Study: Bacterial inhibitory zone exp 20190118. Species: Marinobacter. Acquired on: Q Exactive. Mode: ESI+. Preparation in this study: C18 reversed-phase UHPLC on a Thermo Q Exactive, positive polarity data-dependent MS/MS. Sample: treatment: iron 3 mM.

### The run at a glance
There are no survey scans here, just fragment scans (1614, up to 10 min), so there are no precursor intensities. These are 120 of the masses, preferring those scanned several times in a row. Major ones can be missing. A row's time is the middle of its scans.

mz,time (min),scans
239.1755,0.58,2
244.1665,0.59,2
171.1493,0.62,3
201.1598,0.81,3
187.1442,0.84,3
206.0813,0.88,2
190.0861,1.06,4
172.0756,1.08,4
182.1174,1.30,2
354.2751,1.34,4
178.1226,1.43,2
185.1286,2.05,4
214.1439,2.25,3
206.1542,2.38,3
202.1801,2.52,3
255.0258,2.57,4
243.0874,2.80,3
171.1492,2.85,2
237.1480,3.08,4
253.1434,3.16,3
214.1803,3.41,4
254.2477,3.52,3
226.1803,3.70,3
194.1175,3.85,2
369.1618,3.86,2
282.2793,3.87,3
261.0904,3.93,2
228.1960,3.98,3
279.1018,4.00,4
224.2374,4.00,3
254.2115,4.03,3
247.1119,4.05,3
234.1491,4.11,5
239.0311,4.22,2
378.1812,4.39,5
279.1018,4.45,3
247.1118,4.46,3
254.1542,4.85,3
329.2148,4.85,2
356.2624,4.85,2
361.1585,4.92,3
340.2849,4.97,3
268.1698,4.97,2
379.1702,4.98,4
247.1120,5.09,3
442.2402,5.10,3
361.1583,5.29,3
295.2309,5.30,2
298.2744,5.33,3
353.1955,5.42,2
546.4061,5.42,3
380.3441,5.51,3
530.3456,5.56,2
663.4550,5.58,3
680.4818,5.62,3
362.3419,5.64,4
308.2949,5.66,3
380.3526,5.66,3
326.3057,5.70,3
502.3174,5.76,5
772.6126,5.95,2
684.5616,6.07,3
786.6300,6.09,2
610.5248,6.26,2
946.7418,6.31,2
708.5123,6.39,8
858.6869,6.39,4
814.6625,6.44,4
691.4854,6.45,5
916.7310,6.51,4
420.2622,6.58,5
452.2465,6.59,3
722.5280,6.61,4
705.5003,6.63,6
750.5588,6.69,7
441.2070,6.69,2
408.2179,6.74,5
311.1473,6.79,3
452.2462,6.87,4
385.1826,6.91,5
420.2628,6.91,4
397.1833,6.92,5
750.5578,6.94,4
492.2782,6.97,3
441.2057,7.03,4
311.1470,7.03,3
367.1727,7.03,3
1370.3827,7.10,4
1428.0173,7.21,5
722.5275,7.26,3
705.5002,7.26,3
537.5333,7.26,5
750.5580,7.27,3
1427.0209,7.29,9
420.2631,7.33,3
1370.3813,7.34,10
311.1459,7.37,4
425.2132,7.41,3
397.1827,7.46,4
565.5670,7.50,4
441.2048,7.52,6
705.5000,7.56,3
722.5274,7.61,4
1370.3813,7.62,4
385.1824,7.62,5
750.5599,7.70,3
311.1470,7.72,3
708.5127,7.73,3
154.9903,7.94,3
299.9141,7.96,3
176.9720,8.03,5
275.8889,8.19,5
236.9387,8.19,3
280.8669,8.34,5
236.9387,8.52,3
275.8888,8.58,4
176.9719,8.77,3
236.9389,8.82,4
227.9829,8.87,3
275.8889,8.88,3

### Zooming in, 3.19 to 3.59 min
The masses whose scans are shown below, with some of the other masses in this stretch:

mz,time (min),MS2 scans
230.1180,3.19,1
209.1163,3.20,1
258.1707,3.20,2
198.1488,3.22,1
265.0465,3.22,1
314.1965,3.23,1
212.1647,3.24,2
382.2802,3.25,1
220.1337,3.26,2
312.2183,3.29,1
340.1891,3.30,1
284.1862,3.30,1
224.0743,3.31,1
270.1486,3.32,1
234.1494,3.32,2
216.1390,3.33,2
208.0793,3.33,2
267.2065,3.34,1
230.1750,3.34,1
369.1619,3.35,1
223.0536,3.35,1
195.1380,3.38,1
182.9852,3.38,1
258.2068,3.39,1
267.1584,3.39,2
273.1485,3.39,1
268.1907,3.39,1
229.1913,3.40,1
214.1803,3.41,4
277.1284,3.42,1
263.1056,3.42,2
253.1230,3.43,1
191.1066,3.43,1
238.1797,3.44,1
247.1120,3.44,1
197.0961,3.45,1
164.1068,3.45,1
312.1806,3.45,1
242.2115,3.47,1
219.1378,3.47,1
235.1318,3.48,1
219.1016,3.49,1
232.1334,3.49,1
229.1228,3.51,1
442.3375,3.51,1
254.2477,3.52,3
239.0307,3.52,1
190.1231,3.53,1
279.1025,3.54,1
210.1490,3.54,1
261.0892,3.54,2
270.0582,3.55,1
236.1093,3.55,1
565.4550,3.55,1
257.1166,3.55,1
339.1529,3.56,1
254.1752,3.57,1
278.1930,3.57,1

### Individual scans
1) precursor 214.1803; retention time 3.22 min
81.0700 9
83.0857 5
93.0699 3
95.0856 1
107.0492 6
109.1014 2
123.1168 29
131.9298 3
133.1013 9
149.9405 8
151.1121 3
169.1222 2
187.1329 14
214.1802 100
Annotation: Composition C12H24NO2+; not identified further. Confidence 1.00.
Peak assignments: 214.1802: precursor; 169.1222: C10H17O2+ loss of C2H7N; 151.1121: C10H15O+; 133.1013: C10H13+; 123.1168: C9H15+ loss of C3H9NO2; 109.1014: C8H13+ loss of C4H11NO2; 107.0492: C7H7O+; 95.0856: C7H11+ loss of C5H13NO2; 93.0699: C7H9+; 83.0857: C6H11+ loss of C6H13NO2; 81.0700: C6H9+ loss of C6H15NO2

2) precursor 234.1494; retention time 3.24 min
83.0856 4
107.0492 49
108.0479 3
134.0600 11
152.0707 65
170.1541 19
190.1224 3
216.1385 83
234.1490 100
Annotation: Composition C14H20NO2+; not identified further. Confidence 0.98.
Peak assignments: 234.1490: precursor; 216.1385: C14H18NO+ loss of H2O; 152.0707: C8H10NO2+ loss of C6H10; 134.0600: C8H8NO+ loss of C6H12O; 107.0492: C7H7O+ loss of C7H13NO; 83.0856: C6H11+ loss of C8H9NO2

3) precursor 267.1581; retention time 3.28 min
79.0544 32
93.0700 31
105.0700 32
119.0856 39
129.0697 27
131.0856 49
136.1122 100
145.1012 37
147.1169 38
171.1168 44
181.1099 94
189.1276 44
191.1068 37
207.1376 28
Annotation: Ion formula probably C15H23O4+. Confidence 0.80.
Peak assignments: 207.1376: C13H19O2+ loss of C2H4O2; 191.1068: C12H15O2+ loss of C3H8O2; 189.1276: C13H17O+ loss of C2H6O3; 171.1168: C13H15+; 147.1169: C11H15+ loss of C4H8O4; 145.1012: C11H13+ loss of C4H10O4; 131.0856: C10H11+ loss of C5H12O4; 129.0697: C10H9+; 119.0856: C9H11+ loss of C6H12O4; 105.0700: C8H9+ loss of C7H14O4; 93.0700: C7H9+ loss of C8H14O4; 79.0544: C6H7+ loss of C9H16O4

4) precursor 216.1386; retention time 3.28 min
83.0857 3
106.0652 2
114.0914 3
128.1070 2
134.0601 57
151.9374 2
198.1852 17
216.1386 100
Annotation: Ion C14H18NO+, likely [M+H]+ of C14H17NO; structure open. Confidence 0.74.
Candidates for C14H17NO [M+H]+, with the chance of each: 3-cyclohexyl-1H-indol-5-ol, Oc1ccc2[nH]cc(C3CCCCC3)c2c1 (8%); 6-cyclohexyl-1,3-dihydroindol-2-one, O=C1Cc2ccc(C3CCCCC3)cc2N1 (4%); other (88%)
Peak assignments: 216.1386: precursor; 134.0601: C8H8NO+ loss of C6H10; 114.0914: C6H12NO+ loss of C8H6; 106.0652: C7H8N+ loss of C7H10O; 83.0857: C6H11+ loss of C8H7NO

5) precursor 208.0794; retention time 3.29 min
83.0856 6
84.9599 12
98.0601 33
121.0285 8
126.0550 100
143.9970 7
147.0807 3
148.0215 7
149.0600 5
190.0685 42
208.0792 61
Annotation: Precursor loses H2O to 190.0685. By mass alone: 98.0601 C5H8NO+, 83.0856 C6H11+.

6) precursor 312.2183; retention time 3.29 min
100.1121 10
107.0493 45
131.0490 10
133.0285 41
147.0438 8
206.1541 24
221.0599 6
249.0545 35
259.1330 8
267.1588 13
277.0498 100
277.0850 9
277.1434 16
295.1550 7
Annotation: By mass alone: 107.0493 C7H7O+, 100.1121 C6H14N+.

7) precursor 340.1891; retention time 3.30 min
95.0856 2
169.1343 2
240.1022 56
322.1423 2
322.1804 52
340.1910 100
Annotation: Ion formula probably C21H26NO3+. Confidence 0.78.
Peak assignments: 340.1910: precursor; 322.1804: C21H24NO2+ loss of H2O; 240.1022: C15H14NO2+ loss of C6H12O

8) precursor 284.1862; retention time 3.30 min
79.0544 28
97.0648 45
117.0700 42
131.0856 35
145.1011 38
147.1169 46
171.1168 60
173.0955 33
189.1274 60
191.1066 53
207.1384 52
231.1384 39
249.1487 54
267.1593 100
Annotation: Ion C15H26NO4+, likely [M+NH4]+ of C15H22O4; structure open. Confidence 0.99.
Peak assignments: 267.1593: C15H23O4+ loss of NH3; 249.1487: C15H21O3+ loss of H2O + NH3; 231.1384: C15H19O2+ loss of 2 H2O + NH3; 207.1384: C13H19O2+ loss of C2H7NO2; 191.1066: C12H15O2+; 189.1274: C13H17O+; 173.0955: C12H13O+; 171.1168: C13H15+; 147.1169: C11H15+ loss of C4H11NO4; 145.1011: C11H13+; 131.0856: C10H11+; 117.0700: C9H9+; 97.0648: C6H9O+ loss of C9H17NO3; 79.0544: C6H7+

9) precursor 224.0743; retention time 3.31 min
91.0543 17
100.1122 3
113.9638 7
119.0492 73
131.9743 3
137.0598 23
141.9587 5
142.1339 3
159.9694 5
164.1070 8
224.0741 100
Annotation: Ion formula probably C11H14NO2S+. Confidence 0.74.
Peak assignments: 224.0741: precursor; 164.1070: C10H14NO+ loss of COS; 137.0598: C8H9O2+ loss of C3H5NS; 119.0492: C8H7O+ loss of C3H7NOS; 113.9638: C3NO2S+ loss of C8H14; 91.0543: C7H7+ loss of C4H7NO2S

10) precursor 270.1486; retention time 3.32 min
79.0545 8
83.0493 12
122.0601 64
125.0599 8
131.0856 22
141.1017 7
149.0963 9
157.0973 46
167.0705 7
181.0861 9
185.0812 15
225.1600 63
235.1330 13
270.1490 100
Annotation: By mass alone: 149.0963 C10H13O+, 131.0856 C10H11+, 125.0599 C7H9O2+, 122.0601 C7H8NO+, 83.0493 C5H7O+, 79.0545 C6H7+.

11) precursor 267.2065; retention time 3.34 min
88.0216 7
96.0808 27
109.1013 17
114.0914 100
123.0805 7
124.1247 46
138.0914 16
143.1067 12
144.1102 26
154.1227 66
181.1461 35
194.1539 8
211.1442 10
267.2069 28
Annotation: Ion formula probably C15H27N2O2+. Confidence 0.72.
Peak assignments: 267.2069: precursor; 211.1442: C11H19N2O2+ loss of C4H8; 194.1539: C12H20NO+ loss of C3H7NO; 154.1227: C9H16NO+ loss of C6H11NO; 143.1067: C8H15O2+ loss of C7H12N2; 138.0914: C8H12NO+ loss of C7H15NO; 114.0914: C6H12NO+ loss of C9H15NO; 109.1013: C8H13+ loss of C7H14N2O2; 96.0808: C6H10N+ loss of C9H17NO2

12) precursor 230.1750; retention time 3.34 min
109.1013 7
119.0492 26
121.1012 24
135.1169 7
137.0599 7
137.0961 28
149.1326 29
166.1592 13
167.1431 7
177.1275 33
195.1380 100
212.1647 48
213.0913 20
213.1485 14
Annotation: Composition C12H24NO3+; not identified further. Confidence 1.00. Class: Lactones.
Peak assignments: 213.1485: C12H21O3+ loss of NH3; 212.1647: C12H22NO2+ loss of H2O; 195.1380: C12H19O2+ loss of H2O + NH3; 177.1275: C12H17O+ loss of 2 H2O + NH3; 167.1431: C11H19O+ loss of CH5NO2; 166.1592: C11H20N+ loss of CH2O2 + H2O; 149.1326: C11H17+; 137.0961: C9H13O+; 135.1169: C10H15+; 121.1012: C9H13+; 119.0492: C8H7O+; 109.1013: C8H13+ loss of C4H11NO3

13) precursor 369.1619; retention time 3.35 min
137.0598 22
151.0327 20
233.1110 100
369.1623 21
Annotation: Ion formula probably C21H25N2O2S+. Confidence 0.52.
Peak assignments: 369.1623: precursor; 233.1110: C13H17N2S+ loss of C8H8O2; 151.0327: C7H7N2S+; 137.0598: C8H9O2+

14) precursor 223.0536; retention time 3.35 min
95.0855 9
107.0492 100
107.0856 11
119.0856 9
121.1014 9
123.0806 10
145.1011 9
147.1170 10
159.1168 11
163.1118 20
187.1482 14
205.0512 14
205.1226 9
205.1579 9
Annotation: By mass alone: 119.0856 C9H11+, 107.0856 C8H11+, 107.0492 C7H7O+, 95.0855 C7H11+. Tentative formulas, best first: C10H11N2O2S+ 0.46.

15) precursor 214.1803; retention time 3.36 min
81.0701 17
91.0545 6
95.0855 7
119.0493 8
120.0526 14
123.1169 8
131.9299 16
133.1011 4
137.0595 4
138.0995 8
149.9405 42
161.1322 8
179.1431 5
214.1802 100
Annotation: Ion formula probably C12H24NO2+.

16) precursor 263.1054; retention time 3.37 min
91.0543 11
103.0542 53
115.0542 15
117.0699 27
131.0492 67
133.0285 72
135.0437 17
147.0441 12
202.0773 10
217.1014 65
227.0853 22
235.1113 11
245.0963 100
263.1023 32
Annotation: Composition C18H15O2+; not identified further. Confidence 1.00.
Peak assignments: 245.0963: C18H13O+ loss of H2O; 235.1113: C17H15O+ loss of CO; 227.0853: C18H11+ loss of 2 H2O; 217.1014: C17H13+ loss of CH2O2; 147.0441: C9H7O2+ loss of C9H8; 135.0437: C8H7O2+ loss of C10H8; 133.0285: C8H5O2+ loss of C10H10; 131.0492: C9H7O+ loss of C9H8O; 117.0699: C9H9+ loss of C9H6O2; 115.0542: C9H7+ loss of C9H8O2; 103.0542: C8H7+ loss of C10H8O2; 91.0543: C7H7+ loss of C11H8O2

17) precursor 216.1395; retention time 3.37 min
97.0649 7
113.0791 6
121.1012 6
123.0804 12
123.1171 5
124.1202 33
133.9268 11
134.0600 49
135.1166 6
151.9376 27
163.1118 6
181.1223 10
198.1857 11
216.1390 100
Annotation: Ion C14H18NO+, likely [M+H]+ of C14H17NO; structure open.

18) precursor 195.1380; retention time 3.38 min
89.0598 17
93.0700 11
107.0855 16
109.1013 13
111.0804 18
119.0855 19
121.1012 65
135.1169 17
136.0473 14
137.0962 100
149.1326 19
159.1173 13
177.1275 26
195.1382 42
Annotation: Composition C12H19O2+; not identified further. Confidence 1.00.
Peak assignments: 195.1382: precursor; 177.1275: C12H17O+ loss of H2O; 159.1173: C12H15+ loss of 2 H2O; 149.1326: C11H17+ loss of CH2O2; 137.0962: C9H13O+ loss of C3H6O; 135.1169: C10H15+ loss of C2H4O2; 121.1012: C9H13+ loss of C3H6O2; 119.0855: C9H11+ loss of C3H8O2; 111.0804: C7H11O+ loss of C5H8O; 109.1013: C8H13+ loss of C4H6O2; 107.0855: C8H11+ loss of C4H8O2; 93.0700: C7H9+ loss of C5H10O2

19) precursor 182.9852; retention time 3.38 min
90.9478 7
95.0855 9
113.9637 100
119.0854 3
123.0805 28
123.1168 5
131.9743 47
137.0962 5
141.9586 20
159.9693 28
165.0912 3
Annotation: Unassigned.

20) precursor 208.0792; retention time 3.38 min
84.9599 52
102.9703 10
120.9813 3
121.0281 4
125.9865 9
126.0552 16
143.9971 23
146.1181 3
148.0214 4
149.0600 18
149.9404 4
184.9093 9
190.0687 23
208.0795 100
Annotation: Ion formula probably C11H14NOS+. This ion alone may not settle the call.

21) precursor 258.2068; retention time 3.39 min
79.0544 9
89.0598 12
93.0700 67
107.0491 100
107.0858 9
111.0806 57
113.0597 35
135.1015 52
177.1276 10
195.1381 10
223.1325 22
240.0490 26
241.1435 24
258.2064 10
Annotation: Ion formula probably C14H28NO3+. Confidence 0.56.
Peak assignments: 258.2064: precursor; 195.1381: C12H19O2+; 177.1276: C12H17O+; 135.1015: C6H15O3+ loss of C8H13N; 113.0597: C6H9O2+ loss of C8H19NO; 111.0806: C7H11O+ loss of C7H17NO2; 107.0858: C8H11+; 107.0491: C7H7O+; 93.0700: C7H9+; 79.0544: C6H7+

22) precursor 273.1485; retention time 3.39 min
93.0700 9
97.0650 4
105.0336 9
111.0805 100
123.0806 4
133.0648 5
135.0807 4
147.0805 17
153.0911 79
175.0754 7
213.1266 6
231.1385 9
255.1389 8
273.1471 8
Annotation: Composition C17H21O3+; not identified further. Confidence 1.00. Class: Organooxygen compounds.
Peak assignments: 273.1471: precursor; 255.1389: C17H19O2+ loss of H2O; 231.1385: C15H19O2+ loss of C2H2O; 213.1266: C15H17O+ loss of C2H4O2; 175.0754: C11H11O2+ loss of C6H10O; 153.0911: C9H13O2+ loss of C8H8O; 147.0805: C10H11O+ loss of C7H10O2; 135.0807: C9H11O+ loss of C8H10O2; 133.0648: C9H9O+ loss of C8H12O2; 111.0805: C7H11O+ loss of C10H10O2; 105.0336: C7H5O+ loss of C10H16O2; 97.0650: C6H9O+ loss of C11H12O2; 93.0700: C7H9+ loss of C10H12O3

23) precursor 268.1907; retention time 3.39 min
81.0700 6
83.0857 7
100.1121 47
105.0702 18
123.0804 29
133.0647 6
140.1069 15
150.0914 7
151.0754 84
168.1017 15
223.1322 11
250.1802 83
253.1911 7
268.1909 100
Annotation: Ion C15H26NO3+, likely [M+H]+ of C15H25NO3; structure open. Confidence 0.86.
Peak assignments: 268.1909: precursor; 250.1802: C15H24NO2+ loss of H2O; 223.1322: C13H19O3+ loss of C2H7N; 168.1017: C9H14NO2+ loss of C6H12O; 151.0754: C9H11O2+ loss of C6H15NO; 150.0914: C9H12NO+ loss of C6H14O2; 140.1069: C8H14NO+ loss of C7H12O2; 133.0647: C9H9O+; 105.0702: C8H9+ loss of C7H17NO3; 100.1121: C6H14N+ loss of C9H12O3; 83.0857: C6H11+ loss of C9H15NO3; 81.0700: C6H9+ loss of C9H17NO3

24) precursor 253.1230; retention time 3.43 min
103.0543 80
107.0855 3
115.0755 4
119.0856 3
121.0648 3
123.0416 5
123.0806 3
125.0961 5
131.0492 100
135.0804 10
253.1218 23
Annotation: Ion C17H17O2+, likely [M+H]+ of C17H16O2; structure open. Confidence 0.84.
Peak assignments: 253.1218: precursor; 135.0804: C9H11O+ loss of C8H6O; 131.0492: C9H7O+ loss of C8H10O; 115.0755: C6H11O2+ loss of C11H6; 103.0543: C8H7+ loss of C9H10O2

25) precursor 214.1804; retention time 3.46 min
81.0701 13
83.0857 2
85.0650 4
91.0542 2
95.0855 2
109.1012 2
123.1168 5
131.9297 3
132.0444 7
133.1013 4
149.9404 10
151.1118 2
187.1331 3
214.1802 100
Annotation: Ion formula probably C12H24NO2+. Confidence 0.88.
Peak assignments: 214.1802: precursor; 151.1118: C10H15O+; 133.1013: C10H13+; 123.1168: C9H15+ loss of C3H9NO2; 109.1012: C8H13+ loss of C4H11NO2; 95.0855: C7H11+ loss of C5H13NO2; 91.0542: C7H7+; 85.0650: C5H9O+ loss of C7H15NO; 83.0857: C6H11+ loss of C6H13NO2; 81.0701: C6H9+ loss of C6H15NO2

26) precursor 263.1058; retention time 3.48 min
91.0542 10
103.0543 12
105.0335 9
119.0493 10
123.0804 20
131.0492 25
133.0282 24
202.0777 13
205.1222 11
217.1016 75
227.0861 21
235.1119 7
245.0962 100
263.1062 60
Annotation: Ion C18H15O2+, likely [M+H]+ of C18H14O2; structure open. Confidence 0.84.
Peak assignments: 263.1062: precursor; 245.0962: C18H13O+ loss of H2O; 235.1119: C17H15O+ loss of CO; 227.0861: C18H11+ loss of 2 H2O; 217.1016: C17H13+ loss of CH2O2; 202.0777: C16H10+•; 133.0282: C8H5O2+ loss of C10H10; 131.0492: C9H7O+ loss of C9H8O; 119.0493: C8H7O+ loss of C10H8O; 105.0335: C7H5O+ loss of C11H10O; 103.0543: C8H7+ loss of C10H8O2; 91.0542: C7H7+ loss of C11H8O2

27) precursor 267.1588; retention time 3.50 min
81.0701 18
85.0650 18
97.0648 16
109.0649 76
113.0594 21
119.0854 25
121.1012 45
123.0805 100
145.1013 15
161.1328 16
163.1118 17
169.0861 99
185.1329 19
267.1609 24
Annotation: Composition C15H23O4+; not identified further. Confidence 1.00.
Peak assignments: 267.1609: precursor; 185.1329: C14H17+; 169.0861: C9H13O3+ loss of C6H10O; 163.1118: C11H15O+ loss of C4H8O3; 161.1328: C12H17+ loss of C3H6O4; 145.1013: C11H13+ loss of C4H10O4; 121.1012: C9H13+ loss of C6H10O4; 119.0854: C9H11+ loss of C6H12O4; 113.0594: C6H9O2+ loss of C9H14O2; 109.0649: C7H9O+ loss of C8H14O3; 97.0648: C6H9O+ loss of C9H14O3; 85.0650: C5H9O+ loss of C10H14O3; 81.0701: C6H9+ loss of C9H14O4

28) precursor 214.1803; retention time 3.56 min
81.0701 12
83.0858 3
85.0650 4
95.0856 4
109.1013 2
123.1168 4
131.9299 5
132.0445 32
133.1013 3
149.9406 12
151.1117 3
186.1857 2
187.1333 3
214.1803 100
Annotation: Ion formula probably C12H24NO2+.

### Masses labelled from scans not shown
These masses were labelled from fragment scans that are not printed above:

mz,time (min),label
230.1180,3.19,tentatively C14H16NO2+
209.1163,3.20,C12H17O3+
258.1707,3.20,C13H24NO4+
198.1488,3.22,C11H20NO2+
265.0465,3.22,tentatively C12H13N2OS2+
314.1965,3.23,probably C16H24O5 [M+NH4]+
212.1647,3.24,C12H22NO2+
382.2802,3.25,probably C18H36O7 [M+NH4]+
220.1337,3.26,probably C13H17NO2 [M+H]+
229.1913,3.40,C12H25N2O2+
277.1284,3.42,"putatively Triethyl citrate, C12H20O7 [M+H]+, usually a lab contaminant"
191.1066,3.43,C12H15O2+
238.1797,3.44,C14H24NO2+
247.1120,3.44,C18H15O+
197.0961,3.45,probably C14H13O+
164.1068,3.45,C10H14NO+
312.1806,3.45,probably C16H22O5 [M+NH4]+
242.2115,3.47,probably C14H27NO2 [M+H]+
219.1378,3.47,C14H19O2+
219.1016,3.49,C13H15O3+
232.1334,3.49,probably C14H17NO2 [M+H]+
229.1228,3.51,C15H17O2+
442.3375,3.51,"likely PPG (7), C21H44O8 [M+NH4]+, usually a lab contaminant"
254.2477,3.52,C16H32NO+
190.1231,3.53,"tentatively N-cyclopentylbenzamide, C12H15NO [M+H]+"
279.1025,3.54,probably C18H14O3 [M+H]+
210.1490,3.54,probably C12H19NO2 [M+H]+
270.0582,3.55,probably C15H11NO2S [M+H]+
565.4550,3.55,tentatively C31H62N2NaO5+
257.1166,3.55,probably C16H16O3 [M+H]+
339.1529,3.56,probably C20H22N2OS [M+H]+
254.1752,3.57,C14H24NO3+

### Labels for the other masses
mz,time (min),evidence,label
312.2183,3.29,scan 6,not assigned
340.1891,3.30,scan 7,tentatively C21H26NO3+
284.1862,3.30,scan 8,probably C15H22O4 [M+NH4]+
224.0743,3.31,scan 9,tentatively C11H14NO2S+
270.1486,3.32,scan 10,not assigned
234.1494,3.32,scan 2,C14H20NO2+
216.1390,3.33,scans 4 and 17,probably C14H17NO [M+H]+
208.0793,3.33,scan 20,tentatively C11H14NOS+
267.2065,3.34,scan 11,tentatively C15H27N2O2+
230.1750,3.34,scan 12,C12H24NO3+
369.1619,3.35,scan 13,tentatively C21H25N2O2S+
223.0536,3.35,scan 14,not assigned
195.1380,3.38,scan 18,C12H19O2+
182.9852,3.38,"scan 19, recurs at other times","not assigned (perhaps background, or a peak's tail)"
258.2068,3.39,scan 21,tentatively C14H28NO3+
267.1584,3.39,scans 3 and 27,tentatively C15H23O4+
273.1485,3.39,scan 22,C17H21O3+
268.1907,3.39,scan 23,probably C15H25NO3 [M+H]+
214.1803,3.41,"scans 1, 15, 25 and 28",C12H24NO2+
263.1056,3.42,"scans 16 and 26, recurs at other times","probably C18H14O2 [M+H]+ (perhaps background, or a peak's tail)"
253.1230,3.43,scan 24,probably C17H16O2 [M+H]+
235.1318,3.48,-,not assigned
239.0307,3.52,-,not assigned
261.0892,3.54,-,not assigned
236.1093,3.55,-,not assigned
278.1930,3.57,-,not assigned